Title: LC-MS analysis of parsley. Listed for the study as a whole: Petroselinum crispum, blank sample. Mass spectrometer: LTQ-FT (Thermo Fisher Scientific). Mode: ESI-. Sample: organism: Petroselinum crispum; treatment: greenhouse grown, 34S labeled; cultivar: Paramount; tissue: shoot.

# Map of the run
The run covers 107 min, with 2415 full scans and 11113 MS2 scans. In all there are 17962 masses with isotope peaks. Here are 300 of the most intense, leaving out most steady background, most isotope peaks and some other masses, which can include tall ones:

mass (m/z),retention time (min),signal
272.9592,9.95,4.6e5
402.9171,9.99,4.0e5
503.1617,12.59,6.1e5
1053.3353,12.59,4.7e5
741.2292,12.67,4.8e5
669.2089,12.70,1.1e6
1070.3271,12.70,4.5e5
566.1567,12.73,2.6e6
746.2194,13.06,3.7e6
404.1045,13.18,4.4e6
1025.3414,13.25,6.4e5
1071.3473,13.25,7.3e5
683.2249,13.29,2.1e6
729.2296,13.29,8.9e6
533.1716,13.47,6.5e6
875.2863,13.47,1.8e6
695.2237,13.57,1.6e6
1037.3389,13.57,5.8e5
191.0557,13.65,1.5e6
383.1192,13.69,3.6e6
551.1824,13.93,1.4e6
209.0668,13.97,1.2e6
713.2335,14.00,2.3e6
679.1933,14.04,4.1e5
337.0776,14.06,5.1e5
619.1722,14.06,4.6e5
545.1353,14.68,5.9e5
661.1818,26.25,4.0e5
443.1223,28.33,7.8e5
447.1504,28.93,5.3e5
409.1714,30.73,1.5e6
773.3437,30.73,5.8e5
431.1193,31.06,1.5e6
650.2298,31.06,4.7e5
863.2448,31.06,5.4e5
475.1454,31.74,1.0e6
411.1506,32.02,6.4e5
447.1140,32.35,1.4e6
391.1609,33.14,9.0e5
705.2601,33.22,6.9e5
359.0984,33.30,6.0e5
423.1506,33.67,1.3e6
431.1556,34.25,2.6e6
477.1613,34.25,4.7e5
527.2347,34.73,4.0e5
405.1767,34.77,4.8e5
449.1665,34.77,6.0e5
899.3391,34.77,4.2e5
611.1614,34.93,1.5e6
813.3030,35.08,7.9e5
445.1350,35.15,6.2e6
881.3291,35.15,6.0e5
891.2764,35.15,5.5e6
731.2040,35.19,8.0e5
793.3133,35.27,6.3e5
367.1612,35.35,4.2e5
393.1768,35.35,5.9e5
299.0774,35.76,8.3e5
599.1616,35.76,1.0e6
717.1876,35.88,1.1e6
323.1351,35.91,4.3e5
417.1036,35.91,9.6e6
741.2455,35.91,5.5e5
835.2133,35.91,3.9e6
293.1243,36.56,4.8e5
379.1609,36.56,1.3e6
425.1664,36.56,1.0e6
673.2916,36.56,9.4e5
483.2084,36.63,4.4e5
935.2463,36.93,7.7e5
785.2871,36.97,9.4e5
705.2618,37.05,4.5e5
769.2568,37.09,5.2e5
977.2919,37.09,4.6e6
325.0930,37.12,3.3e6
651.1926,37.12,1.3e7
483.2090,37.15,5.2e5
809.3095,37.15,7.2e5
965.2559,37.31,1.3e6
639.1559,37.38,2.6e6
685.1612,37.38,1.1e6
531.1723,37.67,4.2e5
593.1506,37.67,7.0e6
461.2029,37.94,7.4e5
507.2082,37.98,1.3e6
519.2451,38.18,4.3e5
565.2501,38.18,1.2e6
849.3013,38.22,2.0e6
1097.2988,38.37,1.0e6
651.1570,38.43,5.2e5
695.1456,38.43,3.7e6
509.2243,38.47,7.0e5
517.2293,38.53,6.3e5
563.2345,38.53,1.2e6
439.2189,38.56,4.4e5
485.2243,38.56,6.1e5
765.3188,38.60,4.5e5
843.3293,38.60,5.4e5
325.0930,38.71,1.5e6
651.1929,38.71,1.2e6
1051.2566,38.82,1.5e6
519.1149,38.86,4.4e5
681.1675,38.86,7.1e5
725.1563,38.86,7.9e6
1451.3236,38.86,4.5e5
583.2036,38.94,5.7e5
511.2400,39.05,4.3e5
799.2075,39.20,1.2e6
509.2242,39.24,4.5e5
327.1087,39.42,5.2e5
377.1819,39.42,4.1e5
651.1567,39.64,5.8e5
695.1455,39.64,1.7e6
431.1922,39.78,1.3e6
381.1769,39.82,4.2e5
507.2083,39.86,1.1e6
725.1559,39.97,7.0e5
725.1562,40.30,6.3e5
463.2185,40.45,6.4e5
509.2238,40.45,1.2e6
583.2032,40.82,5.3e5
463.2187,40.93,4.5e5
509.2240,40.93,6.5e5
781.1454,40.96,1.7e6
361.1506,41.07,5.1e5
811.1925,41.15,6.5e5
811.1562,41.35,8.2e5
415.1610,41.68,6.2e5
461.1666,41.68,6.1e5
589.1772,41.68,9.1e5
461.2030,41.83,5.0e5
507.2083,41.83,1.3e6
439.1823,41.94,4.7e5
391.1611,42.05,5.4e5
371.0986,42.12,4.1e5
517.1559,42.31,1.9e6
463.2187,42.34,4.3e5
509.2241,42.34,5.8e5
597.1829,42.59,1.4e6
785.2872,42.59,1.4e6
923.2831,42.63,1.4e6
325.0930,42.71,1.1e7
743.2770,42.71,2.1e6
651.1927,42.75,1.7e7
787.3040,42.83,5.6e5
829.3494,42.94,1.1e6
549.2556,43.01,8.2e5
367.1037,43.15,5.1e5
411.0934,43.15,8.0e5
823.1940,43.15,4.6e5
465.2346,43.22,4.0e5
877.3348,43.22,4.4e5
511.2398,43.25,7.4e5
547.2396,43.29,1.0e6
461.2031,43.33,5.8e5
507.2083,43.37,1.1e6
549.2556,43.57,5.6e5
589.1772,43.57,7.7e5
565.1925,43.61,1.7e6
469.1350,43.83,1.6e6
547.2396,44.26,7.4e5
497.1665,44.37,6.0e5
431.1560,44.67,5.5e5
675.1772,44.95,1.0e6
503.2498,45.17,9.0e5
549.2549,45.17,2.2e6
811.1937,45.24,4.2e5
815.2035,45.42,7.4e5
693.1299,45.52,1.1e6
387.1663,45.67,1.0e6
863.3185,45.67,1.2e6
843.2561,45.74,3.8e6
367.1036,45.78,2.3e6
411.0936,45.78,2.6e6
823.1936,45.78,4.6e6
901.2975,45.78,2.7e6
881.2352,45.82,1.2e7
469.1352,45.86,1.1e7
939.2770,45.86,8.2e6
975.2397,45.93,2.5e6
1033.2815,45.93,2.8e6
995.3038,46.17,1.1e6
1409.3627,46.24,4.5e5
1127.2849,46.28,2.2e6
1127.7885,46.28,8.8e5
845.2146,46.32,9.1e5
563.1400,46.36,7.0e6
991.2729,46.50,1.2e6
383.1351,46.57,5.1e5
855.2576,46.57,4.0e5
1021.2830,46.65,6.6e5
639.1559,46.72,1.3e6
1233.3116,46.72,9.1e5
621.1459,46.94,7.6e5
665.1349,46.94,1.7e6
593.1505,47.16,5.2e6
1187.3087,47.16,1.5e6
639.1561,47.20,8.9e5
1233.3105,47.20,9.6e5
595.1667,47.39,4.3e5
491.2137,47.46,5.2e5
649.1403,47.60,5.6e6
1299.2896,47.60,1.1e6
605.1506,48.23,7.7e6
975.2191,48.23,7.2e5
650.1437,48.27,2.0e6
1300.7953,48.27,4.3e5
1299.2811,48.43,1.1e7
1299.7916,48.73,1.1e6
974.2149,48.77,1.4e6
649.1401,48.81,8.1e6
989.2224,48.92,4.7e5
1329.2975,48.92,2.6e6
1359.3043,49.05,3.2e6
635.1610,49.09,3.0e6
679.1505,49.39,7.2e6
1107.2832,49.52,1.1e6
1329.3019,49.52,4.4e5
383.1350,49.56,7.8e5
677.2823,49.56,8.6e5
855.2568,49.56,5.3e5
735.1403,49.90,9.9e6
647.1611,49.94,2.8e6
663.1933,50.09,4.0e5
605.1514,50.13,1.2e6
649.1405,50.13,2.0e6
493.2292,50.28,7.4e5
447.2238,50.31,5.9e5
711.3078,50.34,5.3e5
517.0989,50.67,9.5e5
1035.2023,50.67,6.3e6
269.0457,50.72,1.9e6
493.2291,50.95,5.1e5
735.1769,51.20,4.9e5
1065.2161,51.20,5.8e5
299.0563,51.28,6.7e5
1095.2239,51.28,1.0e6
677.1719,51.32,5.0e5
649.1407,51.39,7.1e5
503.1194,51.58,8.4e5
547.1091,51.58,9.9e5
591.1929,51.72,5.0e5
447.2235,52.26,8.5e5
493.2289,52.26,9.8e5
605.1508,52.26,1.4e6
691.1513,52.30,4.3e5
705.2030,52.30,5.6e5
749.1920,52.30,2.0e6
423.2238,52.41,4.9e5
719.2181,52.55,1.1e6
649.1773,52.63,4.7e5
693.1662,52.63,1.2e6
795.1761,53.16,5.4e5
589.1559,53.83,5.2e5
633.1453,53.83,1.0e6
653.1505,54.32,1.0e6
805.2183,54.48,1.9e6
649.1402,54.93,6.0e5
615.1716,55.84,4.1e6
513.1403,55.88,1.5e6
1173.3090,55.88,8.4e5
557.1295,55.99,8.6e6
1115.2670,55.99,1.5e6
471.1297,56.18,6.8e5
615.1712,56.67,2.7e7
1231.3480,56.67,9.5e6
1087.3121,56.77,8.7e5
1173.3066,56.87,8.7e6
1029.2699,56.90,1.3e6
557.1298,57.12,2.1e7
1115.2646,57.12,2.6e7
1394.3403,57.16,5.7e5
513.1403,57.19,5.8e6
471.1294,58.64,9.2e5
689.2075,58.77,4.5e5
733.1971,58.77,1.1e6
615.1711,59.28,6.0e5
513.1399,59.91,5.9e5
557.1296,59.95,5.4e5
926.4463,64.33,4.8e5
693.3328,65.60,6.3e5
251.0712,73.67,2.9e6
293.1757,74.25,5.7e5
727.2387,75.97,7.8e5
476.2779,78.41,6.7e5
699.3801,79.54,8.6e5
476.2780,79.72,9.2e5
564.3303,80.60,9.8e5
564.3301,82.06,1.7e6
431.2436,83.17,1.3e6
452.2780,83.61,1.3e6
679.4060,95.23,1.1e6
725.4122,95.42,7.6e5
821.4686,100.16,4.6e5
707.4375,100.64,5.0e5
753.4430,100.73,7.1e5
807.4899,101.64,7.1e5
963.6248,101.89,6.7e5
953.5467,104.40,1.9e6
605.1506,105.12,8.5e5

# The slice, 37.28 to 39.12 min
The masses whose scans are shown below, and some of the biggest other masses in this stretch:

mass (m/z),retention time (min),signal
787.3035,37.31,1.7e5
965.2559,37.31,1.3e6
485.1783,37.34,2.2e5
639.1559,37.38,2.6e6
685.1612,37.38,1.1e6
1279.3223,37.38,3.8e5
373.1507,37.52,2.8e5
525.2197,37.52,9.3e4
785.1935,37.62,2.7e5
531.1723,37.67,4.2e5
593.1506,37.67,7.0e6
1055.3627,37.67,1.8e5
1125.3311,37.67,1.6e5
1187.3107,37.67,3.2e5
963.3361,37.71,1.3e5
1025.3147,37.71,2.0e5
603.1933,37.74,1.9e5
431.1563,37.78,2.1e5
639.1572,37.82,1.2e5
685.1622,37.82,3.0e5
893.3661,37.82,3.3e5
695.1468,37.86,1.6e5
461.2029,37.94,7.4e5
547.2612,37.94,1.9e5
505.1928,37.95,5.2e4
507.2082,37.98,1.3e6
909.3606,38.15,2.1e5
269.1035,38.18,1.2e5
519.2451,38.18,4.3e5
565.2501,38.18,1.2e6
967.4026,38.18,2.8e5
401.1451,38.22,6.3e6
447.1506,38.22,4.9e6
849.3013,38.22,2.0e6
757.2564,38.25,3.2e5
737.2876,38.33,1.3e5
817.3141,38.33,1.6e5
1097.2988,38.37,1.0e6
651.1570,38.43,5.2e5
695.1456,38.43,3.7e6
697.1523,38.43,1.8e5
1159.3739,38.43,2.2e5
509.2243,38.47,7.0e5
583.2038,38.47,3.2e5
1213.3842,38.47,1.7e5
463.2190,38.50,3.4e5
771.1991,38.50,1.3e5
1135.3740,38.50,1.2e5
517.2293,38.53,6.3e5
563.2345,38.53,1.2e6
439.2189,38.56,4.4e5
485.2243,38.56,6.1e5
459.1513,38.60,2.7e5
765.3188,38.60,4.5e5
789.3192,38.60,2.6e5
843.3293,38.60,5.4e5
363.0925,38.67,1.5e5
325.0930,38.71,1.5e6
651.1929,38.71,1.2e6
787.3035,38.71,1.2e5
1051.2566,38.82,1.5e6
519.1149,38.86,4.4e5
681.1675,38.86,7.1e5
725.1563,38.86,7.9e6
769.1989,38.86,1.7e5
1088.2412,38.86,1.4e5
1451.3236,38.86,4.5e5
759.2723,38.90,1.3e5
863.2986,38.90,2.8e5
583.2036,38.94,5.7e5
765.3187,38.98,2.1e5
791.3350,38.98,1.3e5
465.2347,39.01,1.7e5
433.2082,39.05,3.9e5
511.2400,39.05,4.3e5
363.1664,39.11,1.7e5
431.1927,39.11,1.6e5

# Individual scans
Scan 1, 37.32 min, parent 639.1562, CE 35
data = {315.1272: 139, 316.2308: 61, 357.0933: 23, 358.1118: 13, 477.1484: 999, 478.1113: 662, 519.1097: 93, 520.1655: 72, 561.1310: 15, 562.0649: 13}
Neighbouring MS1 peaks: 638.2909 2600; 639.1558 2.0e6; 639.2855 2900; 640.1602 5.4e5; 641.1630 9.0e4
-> Ion formula probably C28H31O17-. This scan alone may not settle the call.

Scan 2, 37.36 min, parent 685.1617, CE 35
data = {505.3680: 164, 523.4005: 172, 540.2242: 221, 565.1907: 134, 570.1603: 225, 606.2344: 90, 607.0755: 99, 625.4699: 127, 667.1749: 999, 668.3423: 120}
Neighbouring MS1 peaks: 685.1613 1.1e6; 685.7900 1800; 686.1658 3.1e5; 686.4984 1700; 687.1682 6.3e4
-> Comes out with scan 1, and together they fit one molecule, C28H32O17, as [M-H]- there and [M+HCOO]- here. That would make the ion C29H33O19-.

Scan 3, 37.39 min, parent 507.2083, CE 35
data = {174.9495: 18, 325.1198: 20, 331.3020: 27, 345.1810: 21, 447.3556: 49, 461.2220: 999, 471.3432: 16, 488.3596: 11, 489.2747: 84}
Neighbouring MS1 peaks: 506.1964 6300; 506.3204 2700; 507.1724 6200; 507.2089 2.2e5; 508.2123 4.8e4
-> The ion is C22H35O13-. This scan alone may not settle the call. Some main peaks are unassigned, so the spectrum may be mixed.

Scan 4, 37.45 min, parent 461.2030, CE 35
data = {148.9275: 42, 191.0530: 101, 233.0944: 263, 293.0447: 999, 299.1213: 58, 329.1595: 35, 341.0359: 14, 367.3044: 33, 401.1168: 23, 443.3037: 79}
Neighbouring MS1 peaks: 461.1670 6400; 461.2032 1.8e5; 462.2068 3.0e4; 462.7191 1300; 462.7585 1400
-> The ion is C21H33O11-. This scan alone may not settle the call. Some main peaks are unassigned, so the spectrum may be mixed.

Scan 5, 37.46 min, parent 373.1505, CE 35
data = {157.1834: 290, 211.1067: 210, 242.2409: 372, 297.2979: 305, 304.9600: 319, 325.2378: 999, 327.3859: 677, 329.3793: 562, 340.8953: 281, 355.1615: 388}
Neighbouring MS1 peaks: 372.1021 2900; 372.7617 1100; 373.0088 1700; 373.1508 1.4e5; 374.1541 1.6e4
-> Ion formula probably C17H25O9-. This scan alone may not settle the call. Some main peaks are unassigned, so the spectrum may be mixed.

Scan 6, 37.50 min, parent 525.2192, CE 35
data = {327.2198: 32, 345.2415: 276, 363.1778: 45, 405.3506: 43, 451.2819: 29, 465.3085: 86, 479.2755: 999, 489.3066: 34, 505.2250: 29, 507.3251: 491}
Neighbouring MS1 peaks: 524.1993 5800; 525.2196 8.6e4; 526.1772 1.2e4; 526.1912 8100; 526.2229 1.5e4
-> Ion formula probably C22H37O14-. This ion alone may not settle the call. Some main peaks are unassigned, so the spectrum may be mixed.

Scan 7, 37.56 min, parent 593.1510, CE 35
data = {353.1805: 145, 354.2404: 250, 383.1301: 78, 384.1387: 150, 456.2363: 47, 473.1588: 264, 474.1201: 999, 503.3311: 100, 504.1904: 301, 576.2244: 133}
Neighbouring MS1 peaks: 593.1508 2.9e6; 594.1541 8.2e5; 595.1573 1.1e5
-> Ion formula probably C27H29O15-. This scan alone may not settle the call. Some main peaks are unassigned, so the spectrum may be mixed.

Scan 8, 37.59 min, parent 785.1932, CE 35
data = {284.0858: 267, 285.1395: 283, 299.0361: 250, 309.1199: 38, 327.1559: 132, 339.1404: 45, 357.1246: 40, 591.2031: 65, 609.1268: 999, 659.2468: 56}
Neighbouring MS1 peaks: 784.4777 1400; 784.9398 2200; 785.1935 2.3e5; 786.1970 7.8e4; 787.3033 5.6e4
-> Ion formula probably C37H37O19-. This scan alone may not settle the call. (p = 0.80)

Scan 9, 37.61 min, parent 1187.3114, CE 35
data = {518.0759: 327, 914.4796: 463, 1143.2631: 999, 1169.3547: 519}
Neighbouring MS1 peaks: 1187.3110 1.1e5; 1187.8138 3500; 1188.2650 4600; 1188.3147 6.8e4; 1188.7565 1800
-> Ion formula probably C54H59O30-. This scan alone may not settle the call. Some main peaks are unassigned, so the spectrum may be mixed.

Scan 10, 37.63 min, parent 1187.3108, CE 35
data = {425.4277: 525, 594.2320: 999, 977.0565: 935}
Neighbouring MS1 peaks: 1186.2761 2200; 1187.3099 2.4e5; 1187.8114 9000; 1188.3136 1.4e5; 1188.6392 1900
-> Ion formula probably C54H59O30-. This scan alone may not settle the call. Some main peaks are unassigned, so the spectrum may be mixed.

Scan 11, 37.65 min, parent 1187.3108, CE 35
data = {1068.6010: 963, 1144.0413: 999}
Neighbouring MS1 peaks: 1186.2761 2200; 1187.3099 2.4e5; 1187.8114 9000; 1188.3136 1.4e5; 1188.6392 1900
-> Ion formula probably C54H59O30-. This scan alone may not settle the call. Some main peaks are unassigned, so the spectrum may be mixed.

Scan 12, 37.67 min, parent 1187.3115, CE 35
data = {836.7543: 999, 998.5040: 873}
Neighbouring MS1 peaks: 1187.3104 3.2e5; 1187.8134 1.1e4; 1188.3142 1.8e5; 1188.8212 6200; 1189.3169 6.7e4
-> The ion is C54H59O30-. This ion alone may not settle the call. Some main peaks are unassigned, so the spectrum may be mixed.

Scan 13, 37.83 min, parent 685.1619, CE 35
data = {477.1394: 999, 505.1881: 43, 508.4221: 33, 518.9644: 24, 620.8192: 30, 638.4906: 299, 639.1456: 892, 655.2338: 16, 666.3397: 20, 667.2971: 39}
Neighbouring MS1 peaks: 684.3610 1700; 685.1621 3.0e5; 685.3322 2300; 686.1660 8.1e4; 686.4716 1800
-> Ion formula probably C29H33O19-. This scan alone may not settle the call. Some main peaks are unassigned, so the spectrum may be mixed.

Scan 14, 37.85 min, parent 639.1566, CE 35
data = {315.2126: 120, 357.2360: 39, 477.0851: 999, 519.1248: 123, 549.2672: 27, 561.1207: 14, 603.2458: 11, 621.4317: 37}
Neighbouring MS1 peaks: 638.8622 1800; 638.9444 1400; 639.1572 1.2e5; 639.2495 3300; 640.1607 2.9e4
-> Ion formula probably C28H31O17-.

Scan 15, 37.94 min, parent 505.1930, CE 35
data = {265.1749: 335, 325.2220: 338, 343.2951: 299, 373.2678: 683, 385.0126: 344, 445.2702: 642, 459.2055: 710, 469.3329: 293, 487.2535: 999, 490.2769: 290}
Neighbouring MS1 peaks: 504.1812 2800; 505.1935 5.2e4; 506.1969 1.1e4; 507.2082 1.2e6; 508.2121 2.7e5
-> Ion formula probably C22H33O13-. This scan alone may not settle the call. Some main peaks are unassigned, so the spectrum may be mixed.

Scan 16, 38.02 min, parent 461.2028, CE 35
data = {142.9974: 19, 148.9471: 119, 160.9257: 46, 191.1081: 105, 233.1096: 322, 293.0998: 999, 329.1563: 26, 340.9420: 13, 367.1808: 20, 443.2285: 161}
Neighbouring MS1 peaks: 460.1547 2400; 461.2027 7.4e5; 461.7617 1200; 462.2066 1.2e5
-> Ion formula probably C21H33O11-. This ion alone may not settle the call. Some main peaks are unassigned, so the spectrum may be mixed.

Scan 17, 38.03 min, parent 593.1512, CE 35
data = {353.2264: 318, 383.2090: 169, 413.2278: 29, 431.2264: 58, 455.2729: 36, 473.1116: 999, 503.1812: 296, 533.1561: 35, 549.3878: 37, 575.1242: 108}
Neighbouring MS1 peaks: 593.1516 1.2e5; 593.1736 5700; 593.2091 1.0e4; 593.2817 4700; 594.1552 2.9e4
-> The ion is C27H29O15-.

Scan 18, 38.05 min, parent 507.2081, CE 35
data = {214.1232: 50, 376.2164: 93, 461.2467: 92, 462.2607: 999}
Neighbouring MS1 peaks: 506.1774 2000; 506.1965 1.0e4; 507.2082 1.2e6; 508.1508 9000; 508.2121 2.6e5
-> The ion is C22H35O13-. This scan alone may not settle the call. Some main peaks are unassigned, so the spectrum may be mixed.

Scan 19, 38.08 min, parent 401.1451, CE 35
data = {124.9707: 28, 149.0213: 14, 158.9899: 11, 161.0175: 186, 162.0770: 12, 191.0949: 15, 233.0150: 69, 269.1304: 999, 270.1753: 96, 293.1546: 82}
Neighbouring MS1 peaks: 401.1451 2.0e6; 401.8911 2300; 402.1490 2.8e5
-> The ion is C18H25O10-. This scan alone may not settle the call. Some main peaks are unassigned, so the spectrum may be mixed.

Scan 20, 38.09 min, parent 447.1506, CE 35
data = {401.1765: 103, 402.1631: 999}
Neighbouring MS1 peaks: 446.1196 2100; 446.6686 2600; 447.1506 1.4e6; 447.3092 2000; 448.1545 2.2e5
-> The ion is C19H27O12-. This ion alone may not settle the call. Some main peaks are unassigned, so the spectrum may be mixed.

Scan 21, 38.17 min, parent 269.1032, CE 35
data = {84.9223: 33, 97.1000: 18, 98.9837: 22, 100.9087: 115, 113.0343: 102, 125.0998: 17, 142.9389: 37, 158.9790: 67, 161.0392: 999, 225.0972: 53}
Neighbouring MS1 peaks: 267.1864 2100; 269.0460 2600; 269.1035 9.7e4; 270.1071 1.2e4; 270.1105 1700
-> Tentative formulas, best first: C13H17O6- 0.57. Top candidate: [M-H]- of C13H18O6.

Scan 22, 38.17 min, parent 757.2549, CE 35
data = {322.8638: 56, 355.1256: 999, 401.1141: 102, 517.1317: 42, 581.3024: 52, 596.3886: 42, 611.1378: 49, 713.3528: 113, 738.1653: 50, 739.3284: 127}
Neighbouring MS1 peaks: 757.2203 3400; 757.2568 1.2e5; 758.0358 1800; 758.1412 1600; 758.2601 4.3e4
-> Ion formula probably C34H45O19-. (p = 0.77)

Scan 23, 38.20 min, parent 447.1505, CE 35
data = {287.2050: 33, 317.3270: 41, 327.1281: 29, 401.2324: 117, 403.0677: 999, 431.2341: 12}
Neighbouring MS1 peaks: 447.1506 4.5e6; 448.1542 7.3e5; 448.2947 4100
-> Ion formula probably C19H27O12-. Some main peaks are unassigned, so the spectrum may be mixed.

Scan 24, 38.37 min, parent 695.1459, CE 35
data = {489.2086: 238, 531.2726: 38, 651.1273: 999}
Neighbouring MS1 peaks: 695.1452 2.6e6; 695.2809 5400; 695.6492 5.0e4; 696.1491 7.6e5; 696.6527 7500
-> Ion formula probably C30H31O19-. This scan alone may not settle the call. Some main peaks are unassigned, so the spectrum may be mixed.

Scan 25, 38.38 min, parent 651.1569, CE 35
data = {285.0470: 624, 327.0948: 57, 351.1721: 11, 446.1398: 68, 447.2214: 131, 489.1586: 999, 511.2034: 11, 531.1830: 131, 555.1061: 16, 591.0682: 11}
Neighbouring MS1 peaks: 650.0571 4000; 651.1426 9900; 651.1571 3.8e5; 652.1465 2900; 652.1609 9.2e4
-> Ion formula probably C29H31O17-. This scan alone may not settle the call.

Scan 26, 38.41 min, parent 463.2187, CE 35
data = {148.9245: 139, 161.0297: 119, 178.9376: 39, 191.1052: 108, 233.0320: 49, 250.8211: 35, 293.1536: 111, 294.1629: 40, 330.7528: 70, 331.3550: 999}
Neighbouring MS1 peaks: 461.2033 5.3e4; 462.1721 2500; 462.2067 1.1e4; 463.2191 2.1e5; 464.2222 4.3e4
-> Ion formula probably C21H35O11-. This scan alone may not settle the call. Some main peaks are unassigned, so the spectrum may be mixed.

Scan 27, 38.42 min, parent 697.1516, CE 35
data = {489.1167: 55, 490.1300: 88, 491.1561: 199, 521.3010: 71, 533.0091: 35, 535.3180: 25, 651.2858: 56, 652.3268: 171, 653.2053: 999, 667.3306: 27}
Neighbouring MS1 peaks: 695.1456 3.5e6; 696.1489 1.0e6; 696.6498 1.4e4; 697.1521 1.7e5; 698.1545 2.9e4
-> Ion formula probably C30H31O19-. What was isolated is the M+2 isotope of that ion.

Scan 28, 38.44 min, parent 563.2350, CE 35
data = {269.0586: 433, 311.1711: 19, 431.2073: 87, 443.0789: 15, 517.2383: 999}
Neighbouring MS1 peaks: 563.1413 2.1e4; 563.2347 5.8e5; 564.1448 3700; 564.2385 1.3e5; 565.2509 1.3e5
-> Ion formula probably C25H39O14-. This scan alone may not settle the call. Some main peaks are unassigned, so the spectrum may be mixed.

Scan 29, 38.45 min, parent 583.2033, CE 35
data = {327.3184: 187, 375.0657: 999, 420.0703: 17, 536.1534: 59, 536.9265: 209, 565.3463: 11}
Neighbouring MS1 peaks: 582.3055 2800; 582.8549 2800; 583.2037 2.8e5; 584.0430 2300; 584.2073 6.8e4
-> Ion formula probably C27H35O14-. This scan alone may not settle the call. Some main peaks are unassigned, so the spectrum may be mixed.

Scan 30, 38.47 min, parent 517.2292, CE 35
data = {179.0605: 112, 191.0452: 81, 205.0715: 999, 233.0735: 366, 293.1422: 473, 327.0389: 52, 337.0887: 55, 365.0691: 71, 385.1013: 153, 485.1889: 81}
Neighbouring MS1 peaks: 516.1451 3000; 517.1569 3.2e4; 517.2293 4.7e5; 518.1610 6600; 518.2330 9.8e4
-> Ion formula probably C24H37O12-. This ion alone may not settle the call.

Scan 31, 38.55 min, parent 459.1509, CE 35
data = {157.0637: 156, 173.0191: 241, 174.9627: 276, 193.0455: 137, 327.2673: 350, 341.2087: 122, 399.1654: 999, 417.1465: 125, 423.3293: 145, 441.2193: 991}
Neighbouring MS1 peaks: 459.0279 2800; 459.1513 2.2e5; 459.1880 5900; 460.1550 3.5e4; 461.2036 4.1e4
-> Ion formula probably C20H27O12-. This scan alone may not settle the call. Some main peaks are unassigned, so the spectrum may be mixed.

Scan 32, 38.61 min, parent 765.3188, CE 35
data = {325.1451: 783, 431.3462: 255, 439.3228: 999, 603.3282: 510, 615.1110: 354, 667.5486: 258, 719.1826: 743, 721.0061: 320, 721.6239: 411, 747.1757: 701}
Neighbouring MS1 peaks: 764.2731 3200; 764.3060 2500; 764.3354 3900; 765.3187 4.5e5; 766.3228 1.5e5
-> Ion formula probably C34H53O19-. This scan alone may not settle the call. Some main peaks are unassigned, so the spectrum may be mixed.

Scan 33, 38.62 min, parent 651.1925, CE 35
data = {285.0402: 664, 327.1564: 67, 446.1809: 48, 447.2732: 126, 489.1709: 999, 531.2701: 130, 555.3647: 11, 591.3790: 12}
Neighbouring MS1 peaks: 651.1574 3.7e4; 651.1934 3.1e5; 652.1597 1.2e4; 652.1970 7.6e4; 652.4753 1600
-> Ion formula probably C30H35O16-. This scan alone may not settle the call. Some main peaks are unassigned, so the spectrum may be mixed.

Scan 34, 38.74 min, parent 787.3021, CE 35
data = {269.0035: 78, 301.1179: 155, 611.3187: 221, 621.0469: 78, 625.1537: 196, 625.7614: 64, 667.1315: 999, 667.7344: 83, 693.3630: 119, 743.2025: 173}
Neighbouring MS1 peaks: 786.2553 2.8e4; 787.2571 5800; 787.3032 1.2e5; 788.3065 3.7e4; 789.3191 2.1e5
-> Ion formula probably C34H52NaO19-. This ion alone may not settle the call. Some main peaks are unassigned, so the spectrum may be mixed.

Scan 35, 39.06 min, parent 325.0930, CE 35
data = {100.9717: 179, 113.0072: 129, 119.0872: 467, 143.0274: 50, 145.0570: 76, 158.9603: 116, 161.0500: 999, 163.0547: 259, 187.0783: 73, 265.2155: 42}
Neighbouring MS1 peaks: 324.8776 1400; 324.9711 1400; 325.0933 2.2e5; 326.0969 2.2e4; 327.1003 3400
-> Ion formula probably C15H17O8-. This scan alone may not settle the call. Some main peaks are unassigned, so the spectrum may be mixed.

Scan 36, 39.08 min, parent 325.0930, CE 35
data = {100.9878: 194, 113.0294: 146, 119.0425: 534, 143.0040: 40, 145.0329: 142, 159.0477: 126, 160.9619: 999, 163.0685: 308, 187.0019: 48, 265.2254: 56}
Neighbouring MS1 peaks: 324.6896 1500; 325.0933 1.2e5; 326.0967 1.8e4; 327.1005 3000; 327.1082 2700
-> Ion formula probably C15H17O8-. This scan alone may not settle the call. Some main peaks are unassigned, so the spectrum may be mixed.

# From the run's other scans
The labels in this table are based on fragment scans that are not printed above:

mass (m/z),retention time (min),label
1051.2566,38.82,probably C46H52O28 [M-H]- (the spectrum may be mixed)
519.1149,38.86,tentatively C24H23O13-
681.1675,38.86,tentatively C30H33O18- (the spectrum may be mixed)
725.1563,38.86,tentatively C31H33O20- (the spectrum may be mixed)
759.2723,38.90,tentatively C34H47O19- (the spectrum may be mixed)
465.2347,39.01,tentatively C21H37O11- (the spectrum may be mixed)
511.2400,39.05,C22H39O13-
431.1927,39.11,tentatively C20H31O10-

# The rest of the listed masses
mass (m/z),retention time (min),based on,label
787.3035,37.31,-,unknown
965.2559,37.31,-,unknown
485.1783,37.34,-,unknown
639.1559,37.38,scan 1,"tentatively C28H31O17-, which with 685.1612 and 1279.3223 fits [M-H]- of C28H32O17"
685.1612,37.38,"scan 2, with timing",probably [M+HCOO]- of the molecule that gives 639.1559 (tentatively C28H32O17)
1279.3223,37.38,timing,probably [2M-H]- of the molecule that gives 639.1559 (tentatively C28H32O17)
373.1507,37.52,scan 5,tentatively C17H25O9- (the spectrum may be mixed)
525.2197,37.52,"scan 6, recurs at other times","tentatively C22H37O14- (the spectrum may be mixed) (perhaps background, or a peak's tail)"
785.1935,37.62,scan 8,tentatively C37H37O19-
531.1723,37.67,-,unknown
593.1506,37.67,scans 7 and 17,tentatively C27H29O15- (the spectrum may be mixed)
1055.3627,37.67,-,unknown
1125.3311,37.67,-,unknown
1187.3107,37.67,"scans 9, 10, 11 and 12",tentatively C54H59O30- (the spectrum may be mixed)
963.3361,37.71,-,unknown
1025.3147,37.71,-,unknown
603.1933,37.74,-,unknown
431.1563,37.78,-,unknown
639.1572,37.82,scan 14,tentatively C28H31O17-
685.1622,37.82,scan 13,tentatively C29H33O19- (the spectrum may be mixed)
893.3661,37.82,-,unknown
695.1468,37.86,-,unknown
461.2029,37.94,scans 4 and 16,probably C21H33O11- (the spectrum may be mixed)
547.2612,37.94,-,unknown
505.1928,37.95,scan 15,tentatively C22H33O13- (the spectrum may be mixed)
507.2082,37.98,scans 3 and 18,probably C22H35O13- (the spectrum may be mixed)
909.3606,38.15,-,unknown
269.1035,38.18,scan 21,unknown
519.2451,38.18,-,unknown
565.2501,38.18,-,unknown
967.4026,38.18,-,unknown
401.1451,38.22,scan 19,probably C18H25O10- (the spectrum may be mixed)
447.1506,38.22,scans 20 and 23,probably C19H27O12- (the spectrum may be mixed)
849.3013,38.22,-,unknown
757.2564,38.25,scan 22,tentatively C34H45O19-
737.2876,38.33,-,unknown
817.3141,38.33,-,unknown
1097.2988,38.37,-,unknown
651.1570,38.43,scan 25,tentatively C29H31O17-
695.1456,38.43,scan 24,tentatively C30H31O19- (the spectrum may be mixed)
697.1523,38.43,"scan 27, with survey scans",probably an isotope peak of 695.1456
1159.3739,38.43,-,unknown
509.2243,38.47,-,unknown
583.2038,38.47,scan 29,tentatively C27H35O14- (the spectrum may be mixed)
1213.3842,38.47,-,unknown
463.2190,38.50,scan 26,tentatively C21H35O11- (the spectrum may be mixed)
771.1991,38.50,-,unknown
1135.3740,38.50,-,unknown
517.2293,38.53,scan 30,tentatively C24H37O12-
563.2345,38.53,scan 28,tentatively C25H39O14- (the spectrum may be mixed)
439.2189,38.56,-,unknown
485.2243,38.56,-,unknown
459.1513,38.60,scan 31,tentatively C20H27O12- (the spectrum may be mixed)
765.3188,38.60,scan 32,tentatively C34H53O19- (the spectrum may be mixed)
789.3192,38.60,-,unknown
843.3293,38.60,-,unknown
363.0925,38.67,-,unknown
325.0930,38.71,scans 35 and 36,tentatively C15H17O8- (the spectrum may be mixed)
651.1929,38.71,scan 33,tentatively C30H35O16- (the spectrum may be mixed)
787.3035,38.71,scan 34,tentatively C34H52NaO19- (the spectrum may be mixed)
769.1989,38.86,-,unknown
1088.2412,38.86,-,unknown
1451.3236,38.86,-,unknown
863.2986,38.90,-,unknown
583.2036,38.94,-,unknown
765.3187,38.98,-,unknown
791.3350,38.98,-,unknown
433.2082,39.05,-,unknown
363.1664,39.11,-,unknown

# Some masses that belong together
- At 37.38 min, 3 masses probably come from one molecule, C28H32O17: 639.1559 [M-H]-, 685.1612 [M+HCOO]- and 1279.3223 [2M-H]-.